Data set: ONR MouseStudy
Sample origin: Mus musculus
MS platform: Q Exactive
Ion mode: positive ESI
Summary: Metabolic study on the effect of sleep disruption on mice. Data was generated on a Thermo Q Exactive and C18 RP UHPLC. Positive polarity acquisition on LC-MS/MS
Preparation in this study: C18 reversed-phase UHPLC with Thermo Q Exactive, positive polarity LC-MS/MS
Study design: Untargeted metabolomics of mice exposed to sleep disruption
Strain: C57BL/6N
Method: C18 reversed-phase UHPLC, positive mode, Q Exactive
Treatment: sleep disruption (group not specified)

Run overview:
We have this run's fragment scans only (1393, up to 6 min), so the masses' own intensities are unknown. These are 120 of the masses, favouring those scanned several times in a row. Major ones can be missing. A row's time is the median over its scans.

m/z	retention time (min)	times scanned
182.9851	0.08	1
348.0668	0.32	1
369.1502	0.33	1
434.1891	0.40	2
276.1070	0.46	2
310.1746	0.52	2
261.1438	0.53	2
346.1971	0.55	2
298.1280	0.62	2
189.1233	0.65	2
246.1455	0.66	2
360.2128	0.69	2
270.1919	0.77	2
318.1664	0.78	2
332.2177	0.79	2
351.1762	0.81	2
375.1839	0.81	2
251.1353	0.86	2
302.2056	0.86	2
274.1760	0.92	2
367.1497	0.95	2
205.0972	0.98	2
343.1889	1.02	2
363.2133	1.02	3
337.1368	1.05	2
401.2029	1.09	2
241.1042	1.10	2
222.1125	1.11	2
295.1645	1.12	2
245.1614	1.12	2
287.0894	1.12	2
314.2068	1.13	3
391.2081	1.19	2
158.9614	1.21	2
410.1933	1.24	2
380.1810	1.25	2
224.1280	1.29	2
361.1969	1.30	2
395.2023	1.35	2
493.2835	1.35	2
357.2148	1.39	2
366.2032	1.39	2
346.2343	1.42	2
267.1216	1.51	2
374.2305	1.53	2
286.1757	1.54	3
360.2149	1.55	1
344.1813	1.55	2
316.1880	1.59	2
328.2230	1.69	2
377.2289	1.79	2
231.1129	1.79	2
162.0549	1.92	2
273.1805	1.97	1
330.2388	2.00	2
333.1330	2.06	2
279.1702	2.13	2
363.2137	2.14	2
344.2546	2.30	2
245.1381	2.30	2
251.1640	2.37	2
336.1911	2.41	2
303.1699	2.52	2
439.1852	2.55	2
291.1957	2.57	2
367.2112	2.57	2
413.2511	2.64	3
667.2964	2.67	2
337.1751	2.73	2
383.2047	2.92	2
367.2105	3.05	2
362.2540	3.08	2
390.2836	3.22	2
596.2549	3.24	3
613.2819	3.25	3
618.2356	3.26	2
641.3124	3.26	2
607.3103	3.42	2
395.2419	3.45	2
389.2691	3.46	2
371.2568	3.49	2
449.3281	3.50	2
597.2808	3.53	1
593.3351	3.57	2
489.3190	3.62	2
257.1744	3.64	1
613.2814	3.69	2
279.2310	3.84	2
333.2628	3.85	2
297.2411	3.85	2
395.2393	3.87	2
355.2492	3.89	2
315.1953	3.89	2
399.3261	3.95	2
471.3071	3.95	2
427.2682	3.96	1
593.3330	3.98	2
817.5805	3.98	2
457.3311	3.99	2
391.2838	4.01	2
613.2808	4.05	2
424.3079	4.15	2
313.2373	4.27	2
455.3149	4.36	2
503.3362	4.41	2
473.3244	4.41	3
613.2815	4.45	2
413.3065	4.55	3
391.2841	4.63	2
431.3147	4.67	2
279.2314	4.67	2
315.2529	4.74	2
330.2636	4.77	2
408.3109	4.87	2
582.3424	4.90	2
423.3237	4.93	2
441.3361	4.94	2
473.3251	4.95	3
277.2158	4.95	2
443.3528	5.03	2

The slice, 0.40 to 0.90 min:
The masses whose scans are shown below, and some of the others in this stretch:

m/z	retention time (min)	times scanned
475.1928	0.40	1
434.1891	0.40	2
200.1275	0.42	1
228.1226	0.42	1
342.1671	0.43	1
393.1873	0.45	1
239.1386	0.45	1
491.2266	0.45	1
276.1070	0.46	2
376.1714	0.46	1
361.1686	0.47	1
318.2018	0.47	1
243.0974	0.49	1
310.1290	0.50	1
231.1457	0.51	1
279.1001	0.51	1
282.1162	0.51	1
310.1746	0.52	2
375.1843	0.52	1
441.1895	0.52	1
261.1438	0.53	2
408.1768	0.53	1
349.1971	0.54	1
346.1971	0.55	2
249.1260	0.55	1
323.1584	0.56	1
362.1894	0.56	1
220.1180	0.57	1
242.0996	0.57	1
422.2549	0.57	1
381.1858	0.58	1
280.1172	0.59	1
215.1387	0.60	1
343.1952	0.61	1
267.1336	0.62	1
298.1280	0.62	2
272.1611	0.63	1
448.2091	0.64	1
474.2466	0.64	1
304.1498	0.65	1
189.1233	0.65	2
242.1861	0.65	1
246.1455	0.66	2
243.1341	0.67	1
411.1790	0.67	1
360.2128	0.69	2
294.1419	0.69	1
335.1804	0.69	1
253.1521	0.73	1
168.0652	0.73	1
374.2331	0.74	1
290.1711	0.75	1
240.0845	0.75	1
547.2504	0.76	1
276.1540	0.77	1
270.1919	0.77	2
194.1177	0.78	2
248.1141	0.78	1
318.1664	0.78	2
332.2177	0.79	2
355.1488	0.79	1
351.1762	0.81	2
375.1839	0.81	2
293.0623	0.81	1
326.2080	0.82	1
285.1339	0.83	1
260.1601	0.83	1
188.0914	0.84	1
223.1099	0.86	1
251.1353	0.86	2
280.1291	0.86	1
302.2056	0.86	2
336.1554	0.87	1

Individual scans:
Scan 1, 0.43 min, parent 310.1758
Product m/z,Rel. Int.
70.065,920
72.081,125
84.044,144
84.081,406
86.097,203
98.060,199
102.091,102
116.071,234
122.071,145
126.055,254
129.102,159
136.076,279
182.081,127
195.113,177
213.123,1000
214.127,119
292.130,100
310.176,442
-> [M+H]+ of C15H23N3O4; probably Pro-Pro-Pro, O=C(O)C1CCCN1C(=O)C1CCCN1C(=O)C1CCCN1 or a near isomer. (p = 0.70). Class: Polypeptides.
Fragment ions:
m/z 70.065 C4H8N+
m/z 72.081 C4H10N+
m/z 84.044 C4H6NO+
m/z 84.081 C5H10N+
m/z 86.097 C5H12N+
m/z 98.060 C5H8NO+
m/z 102.091 C5H12NO+
m/z 116.071 C5H10NO2+
m/z 122.071 C6H8N3+
m/z 126.055 C6H8NO2+
m/z 129.102 C6H13N2O+
m/z 136.076 C8H10NO+
m/z 182.081 C9H12NO3+
m/z 195.113 C10H15N2O2+
m/z 213.123 C10H17N2O3+ (loss of C5H7NO)
m/z 310.176 C15H24N3O4+ precursor

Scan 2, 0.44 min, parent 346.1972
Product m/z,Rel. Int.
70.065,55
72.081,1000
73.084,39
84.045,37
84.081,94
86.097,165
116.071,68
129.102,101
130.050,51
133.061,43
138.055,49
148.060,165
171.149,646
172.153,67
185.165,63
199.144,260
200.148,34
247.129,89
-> [M+H]+ of C15H27N3O6; a weak lead is Val-Val-Glu, CC(C)C(N)C(=O)NC(C(=O)NC(CCC(=O)O)C(=O)O)C(C)C or something close to it. (p = 0.51). Class: Polypeptides.
Fragment ions:
m/z 70.065 C4H8N+
m/z 72.081 C4H10N+
m/z 84.081 C5H10N+
m/z 86.097 C5H12N+
m/z 116.071 C5H10NO2+
m/z 129.102 C6H13N2O+
m/z 130.050 C5H8NO3+
m/z 133.061 C4H9N2O3+
m/z 138.055 C7H8NO2+
m/z 148.060 C5H10NO4+
m/z 171.149 C9H19N2O+
m/z 185.165 C10H21N2O+
m/z 199.144 C10H19N2O2+
m/z 247.129 C10H19N2O5+ (loss of C5H9NO)

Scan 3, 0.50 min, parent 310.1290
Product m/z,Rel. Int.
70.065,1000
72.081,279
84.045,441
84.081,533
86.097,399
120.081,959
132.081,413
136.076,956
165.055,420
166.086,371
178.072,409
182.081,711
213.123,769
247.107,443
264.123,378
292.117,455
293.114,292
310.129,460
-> Tentative composition C15H20NO6+. (p = 0.78).
Fragment ions:
m/z 70.065 C4H8N+
m/z 72.081 C4H10N+
m/z 84.045 C4H6NO+
m/z 84.081 C5H10N+
m/z 86.097 C5H12N+
m/z 120.081 C8H10N+
m/z 132.081 C9H10N+
m/z 136.076 C8H10NO+
m/z 165.055 C9H9O3+
m/z 166.086 C9H12NO2+
m/z 178.072 C6H12NO5+
m/z 182.081 C9H12NO3+
m/z 264.123 C14H18NO4+ (loss of CH2O2)
m/z 292.117 C15H18NO5+ (loss of H2O)
m/z 310.129 C15H20NO6+ precursor

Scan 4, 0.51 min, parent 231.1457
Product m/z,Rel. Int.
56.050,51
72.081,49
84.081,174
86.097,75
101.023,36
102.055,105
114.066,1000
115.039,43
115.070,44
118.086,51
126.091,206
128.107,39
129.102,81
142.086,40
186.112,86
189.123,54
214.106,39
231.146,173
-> C9H19N4O3+; most likely C9H18N4O3 as [M+H]+. No structure assigned. This scan alone may not settle the call. (p = 0.91).
Fragment ions:
m/z 56.050 C3H6N+
m/z 72.081 C4H10N+
m/z 84.081 C5H10N+
m/z 86.097 C5H12N+
m/z 102.055 C4H8NO2+
m/z 114.066 C4H8N3O+
m/z 115.039 C5H7O3+
m/z 118.086 C5H12NO2+
m/z 126.091 C7H12NO+
m/z 129.102 C6H13N2O+
m/z 189.123 C8H17N2O3+ (loss of CH2N2)
m/z 231.146 C9H19N4O3+ precursor

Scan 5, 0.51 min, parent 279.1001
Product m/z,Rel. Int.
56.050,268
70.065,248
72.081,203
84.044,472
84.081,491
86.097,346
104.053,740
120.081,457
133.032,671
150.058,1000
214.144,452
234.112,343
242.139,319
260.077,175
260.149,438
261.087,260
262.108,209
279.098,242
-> Tentatively gamma-Glutamylmethionine, CSCCC(NC(=O)CCC(N)C(=O)O)C(=O)O (C10H18N2O5S, [M+H]+). (p = 0.51). Class: Carboxylic acids and derivatives.
Fragment ions:
m/z 56.050 C3H6N+
m/z 70.065 C4H8N+
m/z 72.081 C4H10N+
m/z 84.044 C4H6NO+
m/z 84.081 C5H10N+
m/z 86.097 C5H12N+
m/z 104.053 C4H10NS+
m/z 120.081 C8H10N+
m/z 133.032 C5H9O2S+
m/z 150.058 C5H12NO2S+
m/z 279.098 C10H19N2O5S+ precursor
Possible structures for C10H18N2O5S [M+H]+ (probability):
gamma-Glutamylmethionine, CSCCC(NC(=O)CCC(N)C(=O)O)C(=O)O, p=0.51
Glu-Met, CSCCC(NC(=O)C(N)CCC(=O)O)C(=O)O, p=0.03
none of these, p=0.46

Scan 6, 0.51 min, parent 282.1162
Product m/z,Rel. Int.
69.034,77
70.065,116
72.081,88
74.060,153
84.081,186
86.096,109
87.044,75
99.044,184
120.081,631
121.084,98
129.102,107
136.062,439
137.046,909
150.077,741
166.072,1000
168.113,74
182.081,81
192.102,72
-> Tentative composition C10H20NO8+. This scan alone may not settle the call.

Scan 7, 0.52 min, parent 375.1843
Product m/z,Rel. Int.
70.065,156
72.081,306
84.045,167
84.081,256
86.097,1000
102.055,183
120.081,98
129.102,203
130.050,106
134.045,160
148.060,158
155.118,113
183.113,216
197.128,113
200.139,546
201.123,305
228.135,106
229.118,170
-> Tentative composition C15H27N4O7+. (p = 0.52).
Fragment ions:
m/z 70.065 C4H8N+
m/z 72.081 C4H10N+
m/z 84.045 C4H6NO+
m/z 84.081 C5H10N+
m/z 86.097 C5H12N+
m/z 102.055 C4H8NO2+
m/z 120.081 C8H10N+
m/z 129.102 C6H13N2O+
m/z 130.050 C5H8NO3+
m/z 134.045 C4H8NO4+
m/z 148.060 C5H10NO4+
m/z 155.118 C8H15N2O+
m/z 183.113 C9H15N2O2+
m/z 197.128 C10H17N2O2+
m/z 200.139 C9H18N3O2+
m/z 201.123 C9H17N2O3+
m/z 228.135 C10H18N3O3+
m/z 229.118 C10H17N2O4+

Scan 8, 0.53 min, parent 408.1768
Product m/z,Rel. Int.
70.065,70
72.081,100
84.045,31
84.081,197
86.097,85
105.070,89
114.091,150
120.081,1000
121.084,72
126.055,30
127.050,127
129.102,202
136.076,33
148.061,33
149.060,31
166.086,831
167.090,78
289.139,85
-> C19H26N3O7+; most likely C19H25N3O7 as [M+H]+. No structure assigned. (p = 0.73).
Fragment ions:
m/z 70.065 C4H8N+
m/z 72.081 C4H10N+
m/z 84.081 C5H10N+
m/z 86.097 C5H12N+
m/z 105.070 C8H9+
m/z 114.091 C6H12NO+
m/z 120.081 C8H10N+
m/z 127.050 C5H7N2O2+
m/z 129.102 C6H13N2O+
m/z 166.086 C9H12NO2+
m/z 289.139 C12H21N2O6+

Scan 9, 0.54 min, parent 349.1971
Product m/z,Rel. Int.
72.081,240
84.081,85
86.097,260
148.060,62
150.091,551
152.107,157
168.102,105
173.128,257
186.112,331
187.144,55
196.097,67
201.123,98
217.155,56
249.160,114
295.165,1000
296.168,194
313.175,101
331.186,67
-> C15H29N2O7+; most likely C15H28N2O7 as [M+H]+. No structure assigned. (p = 0.94). Class: Carboxylic acids and derivatives.
Fragment ions:
m/z 72.081 C4H10N+
m/z 84.081 C5H10N+
m/z 86.097 C5H12N+
m/z 148.060 C5H10NO4+
m/z 150.091 C9H12NO+
m/z 152.107 C9H14NO+
m/z 168.102 C9H14NO2+
m/z 173.128 C8H17N2O2+
m/z 186.112 C9H16NO3+
m/z 187.144 C9H19N2O2+
m/z 201.123 C9H17N2O3+
m/z 217.155 C10H21N2O3+
m/z 249.160 C14H21N2O2+
m/z 295.165 C15H23N2O4+ (loss of 3 H2O)
m/z 313.175 C15H25N2O5+ (loss of 2 H2O)
m/z 331.186 C15H27N2O6+ (loss of H2O)

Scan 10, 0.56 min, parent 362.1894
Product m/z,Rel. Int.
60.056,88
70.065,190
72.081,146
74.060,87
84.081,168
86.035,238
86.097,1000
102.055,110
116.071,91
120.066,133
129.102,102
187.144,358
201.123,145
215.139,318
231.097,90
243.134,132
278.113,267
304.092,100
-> C15H28N3O7+; most likely C15H27N3O7 as [M+H]+. No structure assigned. (p = 0.98). Class: Polypeptides.
Fragment ions:
m/z 70.065 C4H8N+
m/z 72.081 C4H10N+
m/z 74.060 C3H8NO+
m/z 84.081 C5H10N+
m/z 86.097 C5H12N+
m/z 102.055 C4H8NO2+
m/z 116.071 C5H10NO2+
m/z 120.066 C4H10NO3+
m/z 129.102 C6H13N2O+
m/z 187.144 C9H19N2O2+
m/z 201.123 C9H17N2O3+
m/z 215.139 C10H19N2O3+
m/z 231.097 C9H15N2O5+
m/z 243.134 C11H19N2O4+
m/z 278.113 C13H16N3O4+
Possible structures for C15H27N3O7 [M+H]+ (probability):
Leu-Glu-Thr, CC(C)CC(N)C(=O)NC(CCC(=O)O)C(=O)NC(C(=O)O)C(C)O, p=0.09
Ile-Glu-Thr, CCC(C)C(N)C(=O)NC(CCC(=O)O)C(=O)NC(C(=O)O)C(C)O, p=0.05
Leu-Thr-Glu, CC(C)CC(N)C(=O)NC(C(=O)NC(CCC(=O)O)C(=O)O)C(C)O, p=0.04
none of these, p=0.82

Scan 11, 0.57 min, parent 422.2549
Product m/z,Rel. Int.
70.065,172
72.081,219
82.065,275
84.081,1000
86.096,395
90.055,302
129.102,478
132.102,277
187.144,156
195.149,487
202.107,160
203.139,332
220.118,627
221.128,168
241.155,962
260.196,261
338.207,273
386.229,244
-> Fragments with one fitting formula: 90.055 C3H8NO2+, 86.096 C5H12N+, 84.081 C5H10N+, 82.065 C5H8N+, 72.081 C4H10N+, 70.065 C4H8N+. No confident formula. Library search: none.

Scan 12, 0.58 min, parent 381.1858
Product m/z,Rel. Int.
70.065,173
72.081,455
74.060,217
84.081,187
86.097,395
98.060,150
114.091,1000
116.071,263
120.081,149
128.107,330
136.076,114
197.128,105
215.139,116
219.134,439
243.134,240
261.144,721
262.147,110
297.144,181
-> C15H29N2O9+; most likely C15H28N2O9 as [M+H]+. No structure assigned. (p = 0.96).
Fragment ions:
m/z 70.065 C4H8N+
m/z 72.081 C4H10N+
m/z 74.060 C3H8NO+
m/z 84.081 C5H10N+
m/z 86.097 C5H12N+
m/z 98.060 C5H8NO+
m/z 114.091 C6H12NO+
m/z 116.071 C5H10NO2+
m/z 120.081 C8H10N+
m/z 128.107 C7H14NO+
m/z 136.076 C8H10NO+
m/z 197.128 C10H17N2O2+
m/z 215.139 C10H19N2O3+
m/z 219.134 C9H19N2O4+
m/z 243.134 C11H19N2O4+
m/z 261.144 C11H21N2O5+
m/z 297.144 C14H21N2O5+

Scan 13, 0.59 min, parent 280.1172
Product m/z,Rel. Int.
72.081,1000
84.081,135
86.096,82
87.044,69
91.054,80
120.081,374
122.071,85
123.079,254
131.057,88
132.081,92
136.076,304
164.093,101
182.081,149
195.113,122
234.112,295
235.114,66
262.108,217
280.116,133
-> Ion formula C14H18NO5+; adduct and structure open. (p = 0.99). Class: Carboxylic acids and derivatives.
Fragment ions:
m/z 72.081 C4H10N+
m/z 84.081 C5H10N+
m/z 86.096 C5H12N+
m/z 87.044 C4H7O2+
m/z 91.054 C7H7+
m/z 120.081 C8H10N+
m/z 132.081 C9H10N+
m/z 136.076 C8H10NO+
m/z 182.081 C9H12NO3+ (loss of C5H6O2)
m/z 234.112 C13H16NO3+ (loss of CH2O2)
m/z 262.108 C14H16NO4+ (loss of H2O)
m/z 280.116 C14H18NO5+ precursor

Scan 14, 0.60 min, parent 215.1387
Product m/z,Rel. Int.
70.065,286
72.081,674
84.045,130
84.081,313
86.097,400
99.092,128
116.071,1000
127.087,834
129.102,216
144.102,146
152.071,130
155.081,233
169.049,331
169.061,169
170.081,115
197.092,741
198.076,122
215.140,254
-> Ion formula C10H19N2O3+; adduct and structure open. (p = 0.99). Class: Carboxylic acids and derivatives. May be an in-source fragment.
Fragment ions:
m/z 70.065 C4H8N+
m/z 72.081 C4H10N+
m/z 84.045 C4H6NO+
m/z 84.081 C5H10N+
m/z 86.097 C5H12N+
m/z 99.092 C5H11N2+
m/z 116.071 C5H10NO2+ (loss of C5H9NO)
m/z 127.087 C6H11N2O+ (loss of C4H8O2)
m/z 129.102 C6H13N2O+ (loss of C4H6O2)
m/z 144.102 C7H14NO2+ (loss of C3H5NO)
m/z 152.071 C8H10NO2+
m/z 155.081 C7H11N2O2+ (loss of C3H8O)
m/z 170.081 C8H12NO3+ (loss of C2H7N)
m/z 215.140 C10H19N2O3+ precursor

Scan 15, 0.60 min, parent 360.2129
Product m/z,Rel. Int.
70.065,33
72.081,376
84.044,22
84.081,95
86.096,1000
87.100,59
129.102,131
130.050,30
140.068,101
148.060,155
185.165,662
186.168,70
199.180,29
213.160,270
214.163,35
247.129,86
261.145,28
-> C16H30N3O6+; most likely C16H29N3O6 as [M+H]+. No structure assigned. (p = 0.97). Class: Polypeptides.
Fragment ions:
m/z 72.081 C4H10N+
m/z 84.081 C5H10N+
m/z 86.096 C5H12N+
m/z 129.102 C6H13N2O+
m/z 148.060 C5H10NO4+
m/z 185.165 C10H21N2O+
m/z 213.160 C11H21N2O2+
m/z 247.129 C10H19N2O5+
Possible structures for C16H29N3O6 [M+H]+ (probability):
Leu-Val-Glu, CC(C)CC(N)C(=O)NC(C(=O)NC(CCC(=O)O)C(=O)O)C(C)C, p=0.18
Ile-Val-Glu, CCC(C)C(N)C(=O)NC(C(=O)NC(CCC(=O)O)C(=O)O)C(C)C, p=0.09
Val-Leu-Glu, CC(C)CC(NC(=O)C(N)C(C)C)C(=O)NC(CCC(=O)O)C(=O)O, p=0.04
none of these, p=0.69

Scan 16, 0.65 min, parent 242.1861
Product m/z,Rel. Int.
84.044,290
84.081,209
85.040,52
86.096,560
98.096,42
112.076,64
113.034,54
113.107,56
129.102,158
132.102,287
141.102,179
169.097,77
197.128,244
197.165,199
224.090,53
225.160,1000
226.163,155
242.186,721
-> Tentative composition C12H24N3O2+. (p = 0.69).
Fragment ions:
m/z 84.044 C4H6NO+
m/z 84.081 C5H10N+
m/z 85.040 C3H5N2O+
m/z 86.096 C5H12N+
m/z 98.096 C6H12N+
m/z 112.076 C6H10NO+
m/z 113.034 C4H5N2O2+
m/z 113.107 C6H13N2+
m/z 129.102 C6H13N2O+
m/z 132.102 C6H14NO2+
m/z 141.102 C7H13N2O+
m/z 169.097 C8H13N2O2+ (loss of C4H11N)
m/z 197.128 C10H17N2O2+ (loss of C2H7N)
m/z 197.165 C11H21N2O+ (loss of CH3NO)
m/z 225.160 C12H21N2O2+ (loss of NH3)
m/z 242.186 C12H24N3O2+ precursor
Possible structures for C12H23N3O2 [M+H]+ (probability):
3-(4-aminobutyl)-6-(2-methylpropyl)piperazine-2,5-dione, CC(C)CC1NC(=O)C(CCCCN)NC1=O, p=0.28
3-(4-aminobutyl)-6-[(2S)-butan-2-yl]piperazine-2,5-dione, CCC(C)C1NC(=O)C(CCCCN)NC1=O (in silico), p=0.04
none of these, p=0.68

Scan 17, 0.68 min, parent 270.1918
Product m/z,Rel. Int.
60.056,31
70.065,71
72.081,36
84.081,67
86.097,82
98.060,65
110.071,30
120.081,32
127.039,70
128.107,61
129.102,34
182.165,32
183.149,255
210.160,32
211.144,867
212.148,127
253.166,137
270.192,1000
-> C12H24N5O2+; most likely C12H23N5O2 as [M+H]+. No structure assigned. (p = 0.95). Class: Carboxylic acids and derivatives.
Fragment ions:
m/z 70.065 C4H8N+
m/z 72.081 C4H10N+
m/z 84.081 C5H10N+
m/z 86.097 C5H12N+
m/z 98.060 C5H8NO+
m/z 128.107 C7H14NO+
m/z 183.149 C10H19N2O+ (loss of C2H5N3O)
m/z 211.144 C11H19N2O2+ (loss of CH5N3)
m/z 253.166 C12H21N4O2+ (loss of NH3)
m/z 270.192 C12H24N5O2+ precursor
Possible structures for C12H23N5O2 [M+H]+ (probability):
cyclo(L-Leu-Arg), CC(C)CC1NC(=O)C(CCCNC(=N)N)NC1=O, p=0.39
CCC(C)C1NC(=O)C(CCCNC(=N)N)NC1=O (in silico), p=0.04
none of these, p=0.57

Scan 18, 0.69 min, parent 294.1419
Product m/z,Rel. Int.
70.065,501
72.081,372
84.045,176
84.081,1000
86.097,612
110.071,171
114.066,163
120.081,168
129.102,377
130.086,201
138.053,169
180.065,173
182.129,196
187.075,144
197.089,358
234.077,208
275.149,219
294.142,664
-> C12H21N3NaO4+; most likely C12H21N3O4 as [M+Na]+. No structure assigned. This ion alone may not settle the call. (p = 0.93).
Fragment ions:
m/z 70.065 C4H8N+
m/z 72.081 C4H10N+
m/z 84.045 C4H6NO+
m/z 84.081 C5H10N+
m/z 86.097 C5H12N+
m/z 110.071 C5H8N3+
m/z 114.066 C4H8N3O+
m/z 120.081 C8H10N+
m/z 129.102 C6H13N2O+
m/z 130.086 C6H12NO2+
m/z 138.053 C5H9NNaO2+
m/z 180.065 C9H10NO3+
m/z 182.129 C9H16N3O+
m/z 197.089 C7H14N2NaO3+ (loss of C5H7NO)
m/z 294.142 C12H21N3NaO4+ precursor

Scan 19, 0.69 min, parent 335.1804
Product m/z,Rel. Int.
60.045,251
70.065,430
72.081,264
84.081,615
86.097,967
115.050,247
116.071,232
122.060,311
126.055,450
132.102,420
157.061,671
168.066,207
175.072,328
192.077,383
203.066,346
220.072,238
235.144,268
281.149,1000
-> Precursor loses 3 H2O to 281.149, C8H13NO5 to 132.102. Fragments with one fitting formula: 116.071 C5H10NO2+, 86.097 C5H12N+, 84.081 C5H10N+, 72.081 C4H10N+, 70.065 C4H8N+, 60.045 C2H6NO+. No confident formula. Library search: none.

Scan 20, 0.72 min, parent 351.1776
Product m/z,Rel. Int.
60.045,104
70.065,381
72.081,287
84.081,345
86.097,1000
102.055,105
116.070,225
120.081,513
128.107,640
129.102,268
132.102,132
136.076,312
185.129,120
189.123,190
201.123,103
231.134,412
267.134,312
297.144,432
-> C14H27N2O8+; most likely C14H26N2O8 as [M+H]+. No structure assigned. This scan alone may not settle the call. (p = 0.75).
Fragment ions:
m/z 60.045 C2H6NO+
m/z 70.065 C4H8N+
m/z 72.081 C4H10N+
m/z 84.081 C5H10N+
m/z 86.097 C5H12N+
m/z 102.055 C4H8NO2+
m/z 116.070 C5H10NO2+
m/z 120.081 C8H10N+
m/z 128.107 C7H14NO+
m/z 129.102 C6H13N2O+
m/z 132.102 C6H14NO2+
m/z 136.076 C8H10NO+
m/z 185.129 C9H17N2O2+
m/z 189.123 C8H17N2O3+
m/z 201.123 C9H17N2O3+
m/z 231.134 C10H19N2O4+
m/z 267.134 C13H19N2O4+
m/z 297.144 C14H21N2O5+ (loss of 3 H2O)

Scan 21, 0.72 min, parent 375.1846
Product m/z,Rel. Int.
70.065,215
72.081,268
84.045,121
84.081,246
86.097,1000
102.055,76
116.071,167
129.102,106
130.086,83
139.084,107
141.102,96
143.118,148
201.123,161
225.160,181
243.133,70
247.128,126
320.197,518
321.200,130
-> C15H27N4O7+; most likely C15H26N4O7 as [M+H]+. No structure assigned. (p = 0.89).
Fragment ions:
m/z 70.065 C4H8N+
m/z 72.081 C4H10N+
m/z 84.045 C4H6NO+
m/z 84.081 C5H10N+
m/z 86.097 C5H12N+
m/z 102.055 C4H8NO2+
m/z 116.071 C5H10NO2+
m/z 129.102 C6H13N2O+
m/z 130.086 C6H12NO2+
m/z 141.102 C7H13N2O+
m/z 143.118 C7H15N2O+
m/z 201.123 C9H17N2O3+
m/z 225.160 C12H21N2O2+
m/z 243.133 C11H19N2O4+
m/z 247.128 C10H19N2O5+

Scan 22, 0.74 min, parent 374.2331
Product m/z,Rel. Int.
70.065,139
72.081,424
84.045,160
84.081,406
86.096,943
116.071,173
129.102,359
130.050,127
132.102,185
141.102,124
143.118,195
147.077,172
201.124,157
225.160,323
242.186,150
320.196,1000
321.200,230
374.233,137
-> Fragments with one fitting formula: 130.050 C5H8NO3+, 116.071 C5H10NO2+, 86.096 C5H12N+, 84.081 C5H10N+, 84.045 C4H6NO+, 72.081 C4H10N+, 70.065 C4H8N+. No confident formula. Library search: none.

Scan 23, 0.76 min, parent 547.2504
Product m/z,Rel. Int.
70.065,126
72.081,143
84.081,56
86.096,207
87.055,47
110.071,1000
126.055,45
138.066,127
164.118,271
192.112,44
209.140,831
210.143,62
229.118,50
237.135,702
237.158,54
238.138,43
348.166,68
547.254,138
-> C25H35N6O8+; most likely C25H34N6O8 as [M+H]+. No structure assigned. (p = 0.97). Class: Polypeptides.
Fragment ions:
m/z 70.065 C4H8N+
m/z 72.081 C4H10N+
m/z 84.081 C5H10N+
m/z 86.096 C5H12N+
m/z 87.055 C3H7N2O+
m/z 110.071 C5H8N3+
m/z 126.055 C6H8NO2+
m/z 138.066 C6H8N3O+
m/z 164.118 C9H14N3+
m/z 547.254 C25H35N6O8+ precursor
Possible structures for C25H34N6O8 [M+H]+ (probability):
CC(C)C(NC(=O)C(N)Cc1cnc[nH]1)C(=O)NC(CCC(=O)O)C(=O)NC(Cc1ccc(O)cc1)C(=O)O (in silico), p=0.22
none of these, p=0.78

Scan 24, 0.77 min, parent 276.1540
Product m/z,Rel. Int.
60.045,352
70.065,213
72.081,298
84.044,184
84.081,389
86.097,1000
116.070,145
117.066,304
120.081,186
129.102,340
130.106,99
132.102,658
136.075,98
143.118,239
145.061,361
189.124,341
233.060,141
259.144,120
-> C11H22N3O5+; most likely C11H21N3O5 as [M+H]+. No structure assigned. (p = 0.95). Class: Carboxylic acids and derivatives.
Fragment ions:
m/z 60.045 C2H6NO+
m/z 70.065 C4H8N+
m/z 72.081 C4H10N+
m/z 84.044 C4H6NO+
m/z 84.081 C5H10N+
m/z 86.097 C5H12N+
m/z 116.070 C5H10NO2+
m/z 117.066 C4H9N2O2+
m/z 120.081 C8H10N+
m/z 129.102 C6H13N2O+
m/z 132.102 C6H14NO2+
m/z 136.075 C8H10NO+
m/z 143.118 C7H15N2O+
m/z 145.061 C5H9N2O3+
m/z 189.124 C8H17N2O3+ (loss of C3H5NO2)
Possible structures for C11H21N3O5 [M+H]+ (probability):
Ser-Gly-Leu, CC(C)CC(NC(=O)CNC(=O)C(N)CO)C(=O)O, p=0.45
Ser-Gly-Ile, CCC(C)C(NC(=O)CNC(=O)C(N)CO)C(=O)O, p=0.05
none of these, p=0.50

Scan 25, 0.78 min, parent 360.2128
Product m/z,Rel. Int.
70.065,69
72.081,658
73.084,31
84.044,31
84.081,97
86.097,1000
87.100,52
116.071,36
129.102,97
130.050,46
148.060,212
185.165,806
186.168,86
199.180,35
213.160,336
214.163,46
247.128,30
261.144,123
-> C16H30N3O6+; most likely C16H29N3O6 as [M+H]+. No structure assigned. (p = 0.96). Class: Polypeptides.
Fragment ions:
m/z 70.065 C4H8N+
m/z 72.081 C4H10N+
m/z 84.081 C5H10N+
m/z 86.097 C5H12N+
m/z 129.102 C6H13N2O+
m/z 130.050 C5H8NO3+
m/z 148.060 C5H10NO4+
m/z 185.165 C10H21N2O+
m/z 213.160 C11H21N2O2+
m/z 261.144 C11H21N2O5+ (loss of C5H9NO)
Possible structures for C16H29N3O6 [M+H]+ (probability):
Ile-Val-Glu, CCC(C)C(N)C(=O)NC(C(=O)NC(CCC(=O)O)C(=O)O)C(C)C, p=0.48
Leu-Val-Glu, CC(C)CC(N)C(=O)NC(C(=O)NC(CCC(=O)O)C(=O)O)C(C)C, p=0.06
Val-Ile-Glu, CCC(C)C(NC(=O)C(N)C(C)C)C(=O)NC(CCC(=O)O)C(=O)O, p=0.04
none of these, p=0.42

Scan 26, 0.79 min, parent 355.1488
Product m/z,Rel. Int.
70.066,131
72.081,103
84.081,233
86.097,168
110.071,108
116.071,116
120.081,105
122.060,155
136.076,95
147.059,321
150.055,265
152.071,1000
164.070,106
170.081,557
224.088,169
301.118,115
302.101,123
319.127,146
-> C16H23N2O7+; most likely C16H22N2O7 as [M+H]+. No structure assigned. (p = 0.80).
Fragment ions:
m/z 70.066 C4H8N+
m/z 72.081 C4H10N+
m/z 84.081 C5H10N+
m/z 86.097 C5H12N+
m/z 116.071 C5H10NO2+
m/z 120.081 C8H10N+
m/z 122.060 C7H8NO+
m/z 136.076 C8H10NO+
m/z 150.055 C8H8NO2+
m/z 152.071 C8H10NO2+
m/z 164.070 C9H10NO2+
m/z 170.081 C8H12NO3+
m/z 301.118 C16H17N2O4+ (loss of 3 H2O)
m/z 302.101 C16H16NO5+ (loss of 2 H2O + NH3)
m/z 319.127 C16H19N2O5+ (loss of 2 H2O)

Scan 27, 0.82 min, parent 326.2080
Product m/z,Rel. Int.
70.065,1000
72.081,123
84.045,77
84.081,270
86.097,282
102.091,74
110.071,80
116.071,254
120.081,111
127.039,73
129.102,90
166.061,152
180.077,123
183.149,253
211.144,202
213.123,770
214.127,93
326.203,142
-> [M+H]+ of C16H27N3O4; a weak lead is Ile-Pro-Pro, CCC(C)C(N)C(=O)N1CCCC1C(=O)N1CCCC1C(=O)O or something close to it. (p = 0.54). Class: Polypeptides.
Fragment ions:
m/z 70.065 C4H8N+
m/z 72.081 C4H10N+
m/z 84.045 C4H6NO+
m/z 84.081 C5H10N+
m/z 86.097 C5H12N+
m/z 102.091 C5H12NO+
m/z 110.071 C5H8N3+
m/z 116.071 C5H10NO2+
m/z 120.081 C8H10N+
m/z 127.039 C6H7O3+
m/z 129.102 C6H13N2O+
m/z 166.061 C7H8N3O2+
m/z 180.077 C8H10N3O2+
m/z 183.149 C10H19N2O+
m/z 211.144 C11H19N2O2+
m/z 213.123 C10H17N2O3+

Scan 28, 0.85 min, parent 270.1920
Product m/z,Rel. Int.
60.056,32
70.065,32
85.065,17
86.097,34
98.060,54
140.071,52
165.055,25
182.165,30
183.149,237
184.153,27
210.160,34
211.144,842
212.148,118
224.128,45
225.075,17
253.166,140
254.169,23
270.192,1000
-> [M+H]+ of C12H23N5O2; a weak lead is cyclo(L-Leu-Arg), CC(C)CC1NC(=O)C(CCCNC(=N)N)NC1=O or something close to it. (p = 0.51). Class: Carboxylic acids and derivatives.
Fragment ions:
m/z 98.060 C5H8NO+
m/z 140.071 C7H10NO2+
m/z 183.149 C10H19N2O+ (loss of C2H5N3O)
m/z 210.160 C11H20N3O+ (loss of CH4N2O)
m/z 211.144 C11H19N2O2+ (loss of CH5N3)
m/z 253.166 C12H21N4O2+ (loss of NH3)
m/z 270.192 C12H24N5O2+ precursor
Possible structures for C12H23N5O2 [M+H]+ (probability):
cyclo(L-Leu-Arg), CC(C)CC1NC(=O)C(CCCNC(=N)N)NC1=O, p=0.36
CCC(C)C1NC(=O)C(CCCNC(=N)N)NC1=O (in silico), p=0.08
none of these, p=0.56

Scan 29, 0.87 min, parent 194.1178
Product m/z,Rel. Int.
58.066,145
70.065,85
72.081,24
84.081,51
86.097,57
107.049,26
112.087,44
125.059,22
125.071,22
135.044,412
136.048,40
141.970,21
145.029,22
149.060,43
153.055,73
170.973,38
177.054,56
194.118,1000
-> C11H16NO2+; most likely C11H15NO2 as [M+H]+. No structure assigned. (p = 0.81).
Fragment ions:
m/z 58.066 C3H8N+
m/z 70.065 C4H8N+
m/z 72.081 C4H10N+
m/z 84.081 C5H10N+
m/z 86.097 C5H12N+
m/z 107.049 C7H7O+ (loss of C4H9NO)
m/z 125.059 C7H9O2+ (loss of C4H7N)
m/z 135.044 C8H7O2+ (loss of C3H9N)
m/z 149.060 C9H9O2+ (loss of C2H7N)
m/z 194.118 C11H16NO2+ precursor

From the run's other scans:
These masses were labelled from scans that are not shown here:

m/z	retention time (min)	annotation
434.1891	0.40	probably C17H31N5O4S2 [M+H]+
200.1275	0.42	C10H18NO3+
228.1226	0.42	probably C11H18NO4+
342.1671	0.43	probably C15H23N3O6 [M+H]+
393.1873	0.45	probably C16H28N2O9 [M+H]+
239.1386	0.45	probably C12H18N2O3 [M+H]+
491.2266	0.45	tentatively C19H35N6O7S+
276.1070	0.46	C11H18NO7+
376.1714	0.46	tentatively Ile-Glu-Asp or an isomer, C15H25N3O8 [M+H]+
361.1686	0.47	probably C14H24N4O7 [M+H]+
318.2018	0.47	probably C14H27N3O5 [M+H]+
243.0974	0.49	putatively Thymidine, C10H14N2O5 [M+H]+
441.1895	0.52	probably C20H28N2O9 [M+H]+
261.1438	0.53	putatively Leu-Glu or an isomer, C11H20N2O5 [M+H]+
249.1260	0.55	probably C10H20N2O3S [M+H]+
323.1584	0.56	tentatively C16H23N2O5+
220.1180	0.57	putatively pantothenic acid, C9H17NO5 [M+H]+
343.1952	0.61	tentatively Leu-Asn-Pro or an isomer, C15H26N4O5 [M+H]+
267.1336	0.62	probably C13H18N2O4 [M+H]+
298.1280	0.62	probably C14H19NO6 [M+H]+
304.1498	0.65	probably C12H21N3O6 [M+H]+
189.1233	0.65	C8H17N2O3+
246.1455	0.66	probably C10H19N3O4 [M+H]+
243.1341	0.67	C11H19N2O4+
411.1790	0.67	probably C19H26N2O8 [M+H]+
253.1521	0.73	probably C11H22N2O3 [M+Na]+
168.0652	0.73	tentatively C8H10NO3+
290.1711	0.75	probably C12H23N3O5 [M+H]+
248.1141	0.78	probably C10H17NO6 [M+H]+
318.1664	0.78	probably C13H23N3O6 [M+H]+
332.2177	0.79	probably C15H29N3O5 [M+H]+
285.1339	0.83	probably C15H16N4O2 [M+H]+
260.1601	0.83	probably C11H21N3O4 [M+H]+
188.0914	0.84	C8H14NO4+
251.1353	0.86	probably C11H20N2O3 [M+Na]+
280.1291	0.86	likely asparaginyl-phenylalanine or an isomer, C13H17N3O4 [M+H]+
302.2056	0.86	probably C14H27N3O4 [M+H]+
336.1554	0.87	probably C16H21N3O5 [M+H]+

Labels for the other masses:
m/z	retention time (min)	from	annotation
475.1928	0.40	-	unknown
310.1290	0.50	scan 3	tentatively C15H20NO6+
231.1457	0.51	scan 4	probably C9H18N4O3 [M+H]+
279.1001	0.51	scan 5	tentatively gamma-Glutamylmethionine, C10H18N2O5S [M+H]+
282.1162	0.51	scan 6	tentatively C10H20NO8+
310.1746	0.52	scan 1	likely Pro-Pro-Pro or an isomer, C15H23N3O4 [M+H]+
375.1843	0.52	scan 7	tentatively C15H27N4O7+
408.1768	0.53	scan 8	probably C19H25N3O7 [M+H]+
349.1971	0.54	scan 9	probably C15H28N2O7 [M+H]+
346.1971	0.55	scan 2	tentatively Val-Val-Glu or an isomer, C15H27N3O6 [M+H]+
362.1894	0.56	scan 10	probably C15H27N3O7 [M+H]+
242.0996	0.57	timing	probably [M+Na]+ of the molecule that gives 220.1180 (putatively pantothenic acid)
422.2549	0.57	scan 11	unknown
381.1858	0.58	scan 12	probably C15H28N2O9 [M+H]+
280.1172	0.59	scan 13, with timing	probably [M+H-H2O]+ of the molecule that gives 298.1280 (C14H19NO6)
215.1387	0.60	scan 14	C10H19N2O3+
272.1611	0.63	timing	probably [M+H]+ of the molecule that gives 294.1419 (C12H21N3O4)
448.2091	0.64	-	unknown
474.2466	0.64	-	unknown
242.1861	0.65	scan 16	tentatively C12H24N3O2+
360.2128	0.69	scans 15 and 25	probably C16H29N3O6 [M+H]+
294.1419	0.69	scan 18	probably C12H21N3O4 [M+Na]+
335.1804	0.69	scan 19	unknown
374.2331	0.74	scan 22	unknown
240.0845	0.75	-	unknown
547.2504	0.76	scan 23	probably C25H34N6O8 [M+H]+
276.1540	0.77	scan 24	probably C11H21N3O5 [M+H]+
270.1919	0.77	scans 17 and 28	tentatively cyclo(L-Leu-Arg) or an isomer, C12H23N5O2 [M+H]+
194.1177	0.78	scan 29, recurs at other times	probably C11H15NO2 [M+H]+ (perhaps background, or a peak's tail)
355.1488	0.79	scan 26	probably C16H22N2O7 [M+H]+
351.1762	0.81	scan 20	probably C14H26N2O8 [M+H]+
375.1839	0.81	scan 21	probably C15H26N4O7 [M+H]+
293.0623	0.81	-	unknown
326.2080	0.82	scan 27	tentatively Ile-Pro-Pro or an isomer, C16H27N3O4 [M+H]+
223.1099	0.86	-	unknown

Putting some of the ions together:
- At 0.57 min, 2 masses probably come from one molecule, putatively pantothenic acid (C9H17NO5): 220.1180 [M+H]+ and 242.0996 [M+Na]+.
- At 0.62 min, 2 masses probably come from one molecule, C14H19NO6: 298.1280 [M+H]+ and 280.1172 [M+H-H2O]+.
- At 0.69 min, 2 masses probably come from one molecule, C12H21N3O4: 294.1419 [M+Na]+ and 272.1611 [M+H]+.